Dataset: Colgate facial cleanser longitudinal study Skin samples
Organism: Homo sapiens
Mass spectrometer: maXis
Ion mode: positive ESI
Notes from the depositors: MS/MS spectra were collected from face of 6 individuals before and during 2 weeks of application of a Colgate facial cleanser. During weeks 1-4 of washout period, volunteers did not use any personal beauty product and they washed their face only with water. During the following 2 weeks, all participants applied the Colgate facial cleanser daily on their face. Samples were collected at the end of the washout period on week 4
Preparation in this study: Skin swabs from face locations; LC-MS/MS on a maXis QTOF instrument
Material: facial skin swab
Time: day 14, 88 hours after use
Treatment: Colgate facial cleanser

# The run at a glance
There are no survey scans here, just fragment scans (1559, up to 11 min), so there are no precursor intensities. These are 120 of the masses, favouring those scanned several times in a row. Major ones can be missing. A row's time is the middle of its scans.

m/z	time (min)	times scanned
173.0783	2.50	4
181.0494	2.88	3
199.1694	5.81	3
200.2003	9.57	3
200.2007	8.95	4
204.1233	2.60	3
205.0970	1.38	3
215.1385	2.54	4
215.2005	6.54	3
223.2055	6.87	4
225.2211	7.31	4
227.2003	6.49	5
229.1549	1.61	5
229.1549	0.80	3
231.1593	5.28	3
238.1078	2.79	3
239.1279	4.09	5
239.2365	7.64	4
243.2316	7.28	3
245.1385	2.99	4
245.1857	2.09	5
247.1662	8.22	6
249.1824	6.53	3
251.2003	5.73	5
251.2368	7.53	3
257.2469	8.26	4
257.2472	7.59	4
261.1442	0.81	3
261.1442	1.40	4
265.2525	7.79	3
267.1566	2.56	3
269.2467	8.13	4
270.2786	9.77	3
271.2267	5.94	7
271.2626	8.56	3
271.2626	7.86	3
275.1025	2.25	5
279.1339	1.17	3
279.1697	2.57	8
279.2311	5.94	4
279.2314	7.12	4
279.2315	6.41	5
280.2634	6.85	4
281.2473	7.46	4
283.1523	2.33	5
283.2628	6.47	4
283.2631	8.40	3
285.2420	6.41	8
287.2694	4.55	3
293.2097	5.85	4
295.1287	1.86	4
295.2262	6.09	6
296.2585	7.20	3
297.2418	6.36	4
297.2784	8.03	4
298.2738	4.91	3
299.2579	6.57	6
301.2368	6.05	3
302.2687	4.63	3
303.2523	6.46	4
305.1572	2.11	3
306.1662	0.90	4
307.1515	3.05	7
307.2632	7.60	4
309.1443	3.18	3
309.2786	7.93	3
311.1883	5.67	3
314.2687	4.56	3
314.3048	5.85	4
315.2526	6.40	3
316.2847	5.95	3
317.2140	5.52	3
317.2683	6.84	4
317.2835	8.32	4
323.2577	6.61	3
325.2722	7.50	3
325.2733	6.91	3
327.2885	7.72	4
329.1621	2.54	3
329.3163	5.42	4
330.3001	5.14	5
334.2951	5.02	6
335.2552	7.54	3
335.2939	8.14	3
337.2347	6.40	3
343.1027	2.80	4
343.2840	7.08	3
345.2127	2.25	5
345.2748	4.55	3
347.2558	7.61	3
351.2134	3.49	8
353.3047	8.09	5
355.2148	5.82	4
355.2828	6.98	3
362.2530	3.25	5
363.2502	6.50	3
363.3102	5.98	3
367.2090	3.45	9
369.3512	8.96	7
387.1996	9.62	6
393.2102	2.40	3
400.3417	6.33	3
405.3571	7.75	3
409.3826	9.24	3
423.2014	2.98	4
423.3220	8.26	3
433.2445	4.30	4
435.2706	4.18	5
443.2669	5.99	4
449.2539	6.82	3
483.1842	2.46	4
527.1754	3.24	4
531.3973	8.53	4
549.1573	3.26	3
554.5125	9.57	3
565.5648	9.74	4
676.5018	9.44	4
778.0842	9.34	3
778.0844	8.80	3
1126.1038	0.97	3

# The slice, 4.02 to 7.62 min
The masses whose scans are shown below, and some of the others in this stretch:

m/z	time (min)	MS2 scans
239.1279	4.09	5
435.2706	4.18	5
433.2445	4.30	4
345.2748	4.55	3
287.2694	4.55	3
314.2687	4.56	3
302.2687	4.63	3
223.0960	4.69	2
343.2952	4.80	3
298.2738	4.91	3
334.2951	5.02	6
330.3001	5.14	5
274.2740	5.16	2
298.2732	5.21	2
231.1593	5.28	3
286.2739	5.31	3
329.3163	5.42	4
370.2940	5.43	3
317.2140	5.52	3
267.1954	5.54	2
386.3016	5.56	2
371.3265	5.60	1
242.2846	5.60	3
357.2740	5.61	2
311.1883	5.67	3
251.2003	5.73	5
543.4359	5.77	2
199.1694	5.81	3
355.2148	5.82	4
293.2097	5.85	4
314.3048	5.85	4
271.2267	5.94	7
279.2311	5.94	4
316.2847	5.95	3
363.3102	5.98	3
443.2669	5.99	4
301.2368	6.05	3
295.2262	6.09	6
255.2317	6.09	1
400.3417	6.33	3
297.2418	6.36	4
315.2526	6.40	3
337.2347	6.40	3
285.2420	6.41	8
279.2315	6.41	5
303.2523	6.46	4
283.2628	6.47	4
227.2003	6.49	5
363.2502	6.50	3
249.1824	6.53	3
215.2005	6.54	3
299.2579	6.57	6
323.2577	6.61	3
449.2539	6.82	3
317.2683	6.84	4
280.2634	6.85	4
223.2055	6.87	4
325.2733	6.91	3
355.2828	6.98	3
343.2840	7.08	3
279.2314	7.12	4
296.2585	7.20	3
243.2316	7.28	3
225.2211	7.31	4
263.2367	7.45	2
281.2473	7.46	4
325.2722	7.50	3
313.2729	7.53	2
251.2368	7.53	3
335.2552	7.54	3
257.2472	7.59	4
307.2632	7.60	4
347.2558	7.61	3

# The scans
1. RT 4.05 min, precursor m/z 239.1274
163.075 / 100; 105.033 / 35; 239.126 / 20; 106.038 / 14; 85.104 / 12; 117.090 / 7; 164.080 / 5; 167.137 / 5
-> Fragments: 163.075 C10H11O2+, 105.033 C7H5O+. C13H19O4+; most likely C13H18O4 as [M+H]+. No structure assigned.

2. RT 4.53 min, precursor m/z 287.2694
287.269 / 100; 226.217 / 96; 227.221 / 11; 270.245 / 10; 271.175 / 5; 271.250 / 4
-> C16H35N2O2+; most likely C16H34N2O2 as [M+H]+. No structure assigned.
Structure candidates for C16H34N2O2 [M+H]+, most likely first: N-[2-(2-hydroxyethylamino)ethyl]dodecanamide, CCCCCCCCCCCC(=O)NCCNCCO: 47%; N-(2-aminoethyl)-N-(2-hydroxyethyl)dodecanamide, CCCCCCCCCCCC(=O)N(CCN)CCO: 5%; other: 48%

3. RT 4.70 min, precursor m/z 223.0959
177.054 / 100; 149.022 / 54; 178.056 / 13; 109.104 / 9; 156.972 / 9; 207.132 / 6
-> Best structure, with high confidence: Diethyl phthalate, CCOC(=O)c1ccccc1C(=O)OCC (C12H14O4, [M+H]+).
Structure candidates for C12H14O4 [M+H]+, most likely first: Diethyl phthalate, CCOC(=O)c1ccccc1C(=O)OCC: 95%; other: 5%

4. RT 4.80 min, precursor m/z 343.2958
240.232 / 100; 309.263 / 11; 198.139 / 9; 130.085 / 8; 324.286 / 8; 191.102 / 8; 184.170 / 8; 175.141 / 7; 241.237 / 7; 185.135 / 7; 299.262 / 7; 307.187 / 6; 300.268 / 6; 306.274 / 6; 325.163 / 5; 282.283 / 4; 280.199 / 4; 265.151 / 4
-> The ion is C19H39N2O3+. Class: Carboxylic acids and derivatives.

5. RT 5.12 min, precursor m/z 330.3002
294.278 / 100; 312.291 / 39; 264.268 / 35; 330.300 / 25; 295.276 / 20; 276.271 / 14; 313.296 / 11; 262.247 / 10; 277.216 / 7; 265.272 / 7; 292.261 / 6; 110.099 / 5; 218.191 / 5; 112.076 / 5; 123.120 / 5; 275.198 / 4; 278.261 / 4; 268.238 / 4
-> C19H40NO3+; most likely C19H39NO3 as [M+H]+. No structure assigned.

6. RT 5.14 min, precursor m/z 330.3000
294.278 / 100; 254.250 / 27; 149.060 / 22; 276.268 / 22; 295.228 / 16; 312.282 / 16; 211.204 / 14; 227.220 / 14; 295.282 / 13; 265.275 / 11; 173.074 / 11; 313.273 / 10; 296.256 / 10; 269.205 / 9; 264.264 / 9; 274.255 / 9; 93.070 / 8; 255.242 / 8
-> The ion is C19H40NO3+.
Structure candidates for C19H39NO3 [M+H]+, most likely first: Penaresidin A, CCC(C)C(O)CCCCCCCCCCC1NC(CO)C1O: 11%; CCC(C)CC(O)CCCCCCCCCC1NC(CO)C1O: 4%; other: 85%

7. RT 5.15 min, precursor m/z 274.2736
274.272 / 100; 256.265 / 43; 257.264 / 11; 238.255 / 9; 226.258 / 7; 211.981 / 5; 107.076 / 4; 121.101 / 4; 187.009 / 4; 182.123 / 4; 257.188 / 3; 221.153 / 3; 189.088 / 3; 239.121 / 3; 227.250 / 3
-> Fragments: 256.265 C16H34NO+, 121.101 C9H13+. C16H36NO2+; most likely C16H35NO2 as [M+H]+. No structure assigned.

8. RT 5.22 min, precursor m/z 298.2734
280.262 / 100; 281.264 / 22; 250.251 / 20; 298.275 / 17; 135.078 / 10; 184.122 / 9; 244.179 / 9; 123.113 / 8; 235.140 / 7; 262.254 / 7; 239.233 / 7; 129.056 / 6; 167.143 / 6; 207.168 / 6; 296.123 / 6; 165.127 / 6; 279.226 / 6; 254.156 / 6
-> C18H36NO2+; most likely C18H35NO2 as [M+H]+. No structure assigned.

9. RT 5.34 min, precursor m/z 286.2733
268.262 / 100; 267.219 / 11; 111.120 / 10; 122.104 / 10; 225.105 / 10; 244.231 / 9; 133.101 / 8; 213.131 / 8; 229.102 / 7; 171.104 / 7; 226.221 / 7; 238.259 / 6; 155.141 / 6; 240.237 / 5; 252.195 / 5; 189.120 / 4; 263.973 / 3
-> C17H36NO2+; most likely C17H35NO2 as [M+H]+. No structure assigned.

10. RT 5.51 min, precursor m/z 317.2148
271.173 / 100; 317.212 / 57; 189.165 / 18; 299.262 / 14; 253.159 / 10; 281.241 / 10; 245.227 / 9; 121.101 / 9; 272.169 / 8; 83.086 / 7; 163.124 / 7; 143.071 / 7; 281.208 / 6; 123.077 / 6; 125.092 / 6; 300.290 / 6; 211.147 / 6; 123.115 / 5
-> Losses from the precursor: C2H6O to 271.173. Fragments with one fitting formula: 83.086 C6H11+. Candidate ion formulas, none certain: C17H33O3S+, score 0.14.

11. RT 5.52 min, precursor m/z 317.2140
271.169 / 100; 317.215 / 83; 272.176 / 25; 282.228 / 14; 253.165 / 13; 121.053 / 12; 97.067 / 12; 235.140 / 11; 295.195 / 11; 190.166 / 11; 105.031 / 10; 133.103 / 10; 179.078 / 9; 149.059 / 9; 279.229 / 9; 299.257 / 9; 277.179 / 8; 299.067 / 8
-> Unknown.

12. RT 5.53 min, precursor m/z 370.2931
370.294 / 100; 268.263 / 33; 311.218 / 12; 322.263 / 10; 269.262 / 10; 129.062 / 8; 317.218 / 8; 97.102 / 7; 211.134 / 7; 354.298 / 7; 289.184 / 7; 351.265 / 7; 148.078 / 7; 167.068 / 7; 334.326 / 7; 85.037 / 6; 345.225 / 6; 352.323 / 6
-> Losses from the precursor: C3H9N to 311.218. Best ion formula, uncertain: C21H40NO4+. A better scan would help confirm this.

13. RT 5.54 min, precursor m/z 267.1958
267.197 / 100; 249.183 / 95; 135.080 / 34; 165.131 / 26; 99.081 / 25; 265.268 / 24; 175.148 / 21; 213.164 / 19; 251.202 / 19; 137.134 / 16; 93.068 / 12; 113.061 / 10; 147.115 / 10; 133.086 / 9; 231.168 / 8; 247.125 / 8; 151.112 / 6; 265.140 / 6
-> Losses from the precursor: 3 H2O to 213.164. C16H27O3+; most likely C16H26O3 as [M+H]+. No structure assigned.
Structure candidates for C16H26O3 [M+H]+, most likely first: 3,4-Dimethyl-5-pentyl-2-furanpentanoic acid, CCCCCc1oc(CCCCC(=O)O)c(C)c1C: 12%; 5-(5-hexyl-4-methylfuran-2-yl)pentanoic acid, CCCCCCc1oc(CCCCC(=O)O)cc1C: 5%; C=C1C(=O)C(CC(O)CC)C(C)C(=O)C1CC(C)C: 4%; other: 79%

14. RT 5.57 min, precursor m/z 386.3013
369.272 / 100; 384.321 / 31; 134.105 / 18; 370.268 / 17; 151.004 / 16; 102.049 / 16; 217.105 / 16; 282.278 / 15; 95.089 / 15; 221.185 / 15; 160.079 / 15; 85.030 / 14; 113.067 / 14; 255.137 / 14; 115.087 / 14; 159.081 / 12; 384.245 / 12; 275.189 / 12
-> C20H40N3O4+; most likely C20H39N3O4 as [M+H]+. No structure assigned. A better scan would help confirm this.

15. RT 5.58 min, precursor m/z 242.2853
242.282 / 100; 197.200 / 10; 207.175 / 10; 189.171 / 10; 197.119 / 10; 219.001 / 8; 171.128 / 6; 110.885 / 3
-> Best ion formula, uncertain: C16H36N+. A better scan would help confirm this.

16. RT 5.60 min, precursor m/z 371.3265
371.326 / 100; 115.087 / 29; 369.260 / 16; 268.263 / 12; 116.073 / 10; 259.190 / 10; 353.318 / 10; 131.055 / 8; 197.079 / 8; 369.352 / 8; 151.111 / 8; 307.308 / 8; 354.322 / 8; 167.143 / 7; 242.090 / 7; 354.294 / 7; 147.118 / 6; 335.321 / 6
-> Losses from the precursor: H2O to 353.318. Best ion formula, uncertain: C21H43N2O3+.

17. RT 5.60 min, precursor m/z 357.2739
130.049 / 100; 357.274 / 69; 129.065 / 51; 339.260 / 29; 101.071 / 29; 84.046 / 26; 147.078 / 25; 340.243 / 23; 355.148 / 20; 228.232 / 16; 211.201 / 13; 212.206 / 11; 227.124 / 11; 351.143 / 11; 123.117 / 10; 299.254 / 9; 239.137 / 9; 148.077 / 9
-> Losses from the precursor: C5H7NO3 to 228.232. Likely Gln-C14:0, CCCCCCCCCCCCCC(=O)NC(CCC(N)=O)C(=O)O or a close isomer (C19H36N2O4, [M+H]+). Class: Carboxylic acids and derivatives.
Structure candidates for C19H36N2O4 [M+H]+, most likely first: Gln-C14:0, CCCCCCCCCCCCCC(=O)NC(CCC(N)=O)C(=O)O: 43%; 5-amino-5-oxo-4-(tetradecanoylamino)pentanoic acid, CCCCCCCCCCCCCC(=O)NC(CCC(=O)O)C(N)=O: 5%; other: 52%

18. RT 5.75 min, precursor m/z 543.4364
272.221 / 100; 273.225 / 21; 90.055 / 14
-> The ion is C30H59N2O6+. Class: Carboxylic acids and derivatives.

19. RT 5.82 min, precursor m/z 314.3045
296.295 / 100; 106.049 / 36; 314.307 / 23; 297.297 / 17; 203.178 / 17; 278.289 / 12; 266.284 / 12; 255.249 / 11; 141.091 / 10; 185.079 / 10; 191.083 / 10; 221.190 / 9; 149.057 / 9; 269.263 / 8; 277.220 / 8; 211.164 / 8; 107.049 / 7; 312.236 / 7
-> C19H40NO2+; most likely C19H39NO2 as [M+H]+. No structure assigned.

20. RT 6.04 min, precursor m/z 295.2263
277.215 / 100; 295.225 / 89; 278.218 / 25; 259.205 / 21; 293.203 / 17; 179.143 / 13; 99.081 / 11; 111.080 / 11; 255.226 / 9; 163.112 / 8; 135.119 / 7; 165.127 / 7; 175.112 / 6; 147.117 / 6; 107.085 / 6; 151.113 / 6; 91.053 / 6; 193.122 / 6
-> C18H31O3+; most likely C18H30O3 as [M+H]+. No structure assigned.

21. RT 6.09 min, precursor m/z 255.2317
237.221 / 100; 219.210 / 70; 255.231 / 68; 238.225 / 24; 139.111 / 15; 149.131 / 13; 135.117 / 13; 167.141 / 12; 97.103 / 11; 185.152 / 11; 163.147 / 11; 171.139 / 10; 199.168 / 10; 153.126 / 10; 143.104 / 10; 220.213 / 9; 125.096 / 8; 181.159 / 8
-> Assigned product ions: 237.221 C16H29O+, 219.210 C16H27+. The ion is C16H31O2+.

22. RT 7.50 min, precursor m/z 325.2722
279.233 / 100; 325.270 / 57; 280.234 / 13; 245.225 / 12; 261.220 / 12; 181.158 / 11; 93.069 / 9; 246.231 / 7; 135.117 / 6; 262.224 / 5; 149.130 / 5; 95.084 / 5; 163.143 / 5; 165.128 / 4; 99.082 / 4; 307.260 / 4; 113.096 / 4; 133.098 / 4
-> Fragments with one fitting formula: 135.117 C10H15+. Candidate ion formulas, none certain: C20H37O3+, score 0.94.

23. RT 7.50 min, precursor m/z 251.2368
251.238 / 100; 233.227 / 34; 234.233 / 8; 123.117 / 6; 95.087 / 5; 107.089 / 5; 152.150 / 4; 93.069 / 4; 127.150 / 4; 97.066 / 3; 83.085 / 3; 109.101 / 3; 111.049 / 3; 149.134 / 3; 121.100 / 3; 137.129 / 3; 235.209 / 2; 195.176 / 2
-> Losses from the precursor: H2O to 233.227. C17H31O+; most likely C17H30O as [M+H]+. No structure assigned.

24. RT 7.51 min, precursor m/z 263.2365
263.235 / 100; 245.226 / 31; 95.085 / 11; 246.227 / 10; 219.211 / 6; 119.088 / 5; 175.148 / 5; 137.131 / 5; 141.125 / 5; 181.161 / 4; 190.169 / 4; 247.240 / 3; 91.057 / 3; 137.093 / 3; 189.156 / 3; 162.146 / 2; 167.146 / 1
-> Losses from the precursor: H2O to 245.226. The ion is C18H31O+. A better scan would help confirm this.

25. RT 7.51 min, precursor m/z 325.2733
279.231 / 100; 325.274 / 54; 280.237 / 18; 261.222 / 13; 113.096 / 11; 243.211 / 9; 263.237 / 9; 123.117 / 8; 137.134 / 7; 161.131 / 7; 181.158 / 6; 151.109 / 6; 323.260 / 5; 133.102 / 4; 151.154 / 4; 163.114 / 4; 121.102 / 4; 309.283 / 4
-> Losses from the precursor: C2H6O to 279.231. Peaks explained: 279.231 C18H31O2+, 261.222 C18H29O+. C20H37O3+; most likely C20H36O3 as [M+H]+. No structure assigned.

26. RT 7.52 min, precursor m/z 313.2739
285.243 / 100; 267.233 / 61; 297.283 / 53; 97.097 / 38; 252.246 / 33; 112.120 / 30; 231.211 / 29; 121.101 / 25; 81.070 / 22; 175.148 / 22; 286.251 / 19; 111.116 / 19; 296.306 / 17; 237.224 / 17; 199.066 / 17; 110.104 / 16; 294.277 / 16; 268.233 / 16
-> Losses from the precursor: C2H4 to 285.243, C2H6O to 267.233. Best ion formula, uncertain: C19H37O3+.

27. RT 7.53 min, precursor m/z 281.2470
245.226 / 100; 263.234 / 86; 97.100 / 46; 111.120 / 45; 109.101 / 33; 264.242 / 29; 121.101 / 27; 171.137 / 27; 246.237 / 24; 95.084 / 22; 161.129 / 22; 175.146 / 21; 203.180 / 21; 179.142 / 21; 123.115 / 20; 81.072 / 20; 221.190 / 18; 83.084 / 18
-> Losses from the precursor: 2 H2O to 245.226. The ion is C18H33O2+.

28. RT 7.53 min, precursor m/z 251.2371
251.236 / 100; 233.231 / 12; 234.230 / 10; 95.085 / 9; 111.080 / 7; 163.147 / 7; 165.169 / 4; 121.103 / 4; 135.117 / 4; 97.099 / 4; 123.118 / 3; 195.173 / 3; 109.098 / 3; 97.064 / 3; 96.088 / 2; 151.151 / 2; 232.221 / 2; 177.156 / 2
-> Assigned product ions: 163.147 C12H19+, 135.117 C10H15+, 111.080 C7H11O+, 95.085 C7H11+. C17H31O+; most likely C17H30O as [M+H]+. No structure assigned.

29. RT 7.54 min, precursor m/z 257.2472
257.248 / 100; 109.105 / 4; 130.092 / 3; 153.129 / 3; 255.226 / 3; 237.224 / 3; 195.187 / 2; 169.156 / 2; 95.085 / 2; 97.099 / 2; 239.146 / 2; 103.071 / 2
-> C16H33O2+; most likely C16H32O2 as [M+H]+. No structure assigned.

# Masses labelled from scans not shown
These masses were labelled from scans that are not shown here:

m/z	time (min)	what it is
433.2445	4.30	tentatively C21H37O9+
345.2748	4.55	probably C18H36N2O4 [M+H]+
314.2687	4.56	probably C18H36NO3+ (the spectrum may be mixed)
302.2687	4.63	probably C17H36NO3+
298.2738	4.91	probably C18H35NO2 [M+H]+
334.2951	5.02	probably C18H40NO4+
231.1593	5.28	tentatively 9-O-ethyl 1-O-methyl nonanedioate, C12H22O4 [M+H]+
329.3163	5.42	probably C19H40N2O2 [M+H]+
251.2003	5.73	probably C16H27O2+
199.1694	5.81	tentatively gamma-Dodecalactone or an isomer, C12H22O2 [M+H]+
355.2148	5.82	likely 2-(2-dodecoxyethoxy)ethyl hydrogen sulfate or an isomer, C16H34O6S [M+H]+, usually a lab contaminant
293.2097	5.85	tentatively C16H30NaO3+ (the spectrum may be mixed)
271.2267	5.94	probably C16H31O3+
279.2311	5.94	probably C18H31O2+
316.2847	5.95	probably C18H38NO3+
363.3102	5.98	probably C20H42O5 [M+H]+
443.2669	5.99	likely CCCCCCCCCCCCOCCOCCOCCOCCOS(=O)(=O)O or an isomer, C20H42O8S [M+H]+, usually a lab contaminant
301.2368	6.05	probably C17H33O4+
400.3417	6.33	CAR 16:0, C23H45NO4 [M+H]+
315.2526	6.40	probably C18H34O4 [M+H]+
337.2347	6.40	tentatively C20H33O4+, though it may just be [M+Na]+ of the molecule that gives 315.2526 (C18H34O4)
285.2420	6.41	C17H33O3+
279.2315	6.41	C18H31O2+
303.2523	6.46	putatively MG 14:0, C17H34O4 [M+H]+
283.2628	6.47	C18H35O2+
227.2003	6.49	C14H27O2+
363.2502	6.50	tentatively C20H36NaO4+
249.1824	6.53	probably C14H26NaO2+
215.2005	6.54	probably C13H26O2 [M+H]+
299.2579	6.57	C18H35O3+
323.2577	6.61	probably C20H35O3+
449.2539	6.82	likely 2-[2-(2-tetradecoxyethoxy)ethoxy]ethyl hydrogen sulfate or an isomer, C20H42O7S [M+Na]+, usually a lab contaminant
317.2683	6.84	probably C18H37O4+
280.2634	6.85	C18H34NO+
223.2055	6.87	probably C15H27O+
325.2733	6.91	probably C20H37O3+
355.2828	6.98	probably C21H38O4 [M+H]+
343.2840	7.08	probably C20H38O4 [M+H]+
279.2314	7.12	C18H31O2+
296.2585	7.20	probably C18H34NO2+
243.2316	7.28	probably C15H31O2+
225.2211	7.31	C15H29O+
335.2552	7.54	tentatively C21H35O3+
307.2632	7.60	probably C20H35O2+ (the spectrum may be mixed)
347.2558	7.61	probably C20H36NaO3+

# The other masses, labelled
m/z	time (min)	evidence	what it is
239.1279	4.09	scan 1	probably C13H18O4 [M+H]+
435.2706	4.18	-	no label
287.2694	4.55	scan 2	probably C16H34N2O2 [M+H]+
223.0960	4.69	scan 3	Diethyl phthalate, C12H14O4 [M+H]+, usually a lab contaminant
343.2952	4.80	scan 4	C19H39N2O3+
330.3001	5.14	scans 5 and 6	probably C19H39NO3 [M+H]+
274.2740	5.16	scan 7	probably C16H35NO2 [M+H]+
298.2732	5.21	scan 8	probably C18H35NO2 [M+H]+
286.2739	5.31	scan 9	probably C17H35NO2 [M+H]+
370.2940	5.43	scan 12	tentatively C21H40NO4+
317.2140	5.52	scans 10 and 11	no label
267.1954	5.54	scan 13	probably C16H26O3 [M+H]+
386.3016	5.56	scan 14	probably C20H39N3O4 [M+H]+
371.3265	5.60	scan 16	tentatively C21H43N2O3+
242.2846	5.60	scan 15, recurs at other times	tentatively C16H36N+ (perhaps background, or a peak's tail)
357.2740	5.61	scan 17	likely Gln-C14:0 or an isomer, C19H36N2O4 [M+H]+
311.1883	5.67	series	likely a PEG-type polymer or detergent, in a series 44.026 Da apart in neutral mass
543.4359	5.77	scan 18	C30H59N2O6+
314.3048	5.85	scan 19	probably C19H39NO2 [M+H]+
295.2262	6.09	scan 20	probably C18H30O3 [M+H]+
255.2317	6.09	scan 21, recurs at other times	C16H31O2+ (perhaps background, or a peak's tail)
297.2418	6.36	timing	probably [M+H-H2O]+ of the molecule that gives 315.2526 (C18H34O4)
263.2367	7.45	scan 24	probably C18H31O+
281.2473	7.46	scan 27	probably C18H33O2+
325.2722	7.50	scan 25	probably C20H36O3 [M+H]+
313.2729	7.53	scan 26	tentatively C19H37O3+
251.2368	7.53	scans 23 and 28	probably C17H30O [M+H]+
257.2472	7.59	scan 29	probably C16H32O2 [M+H]+

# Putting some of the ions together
- At 6.40 min, 2 masses probably come from one molecule, C18H34O4: 315.2526 [M+H]+ and 297.2418 [M+H-H2O]+.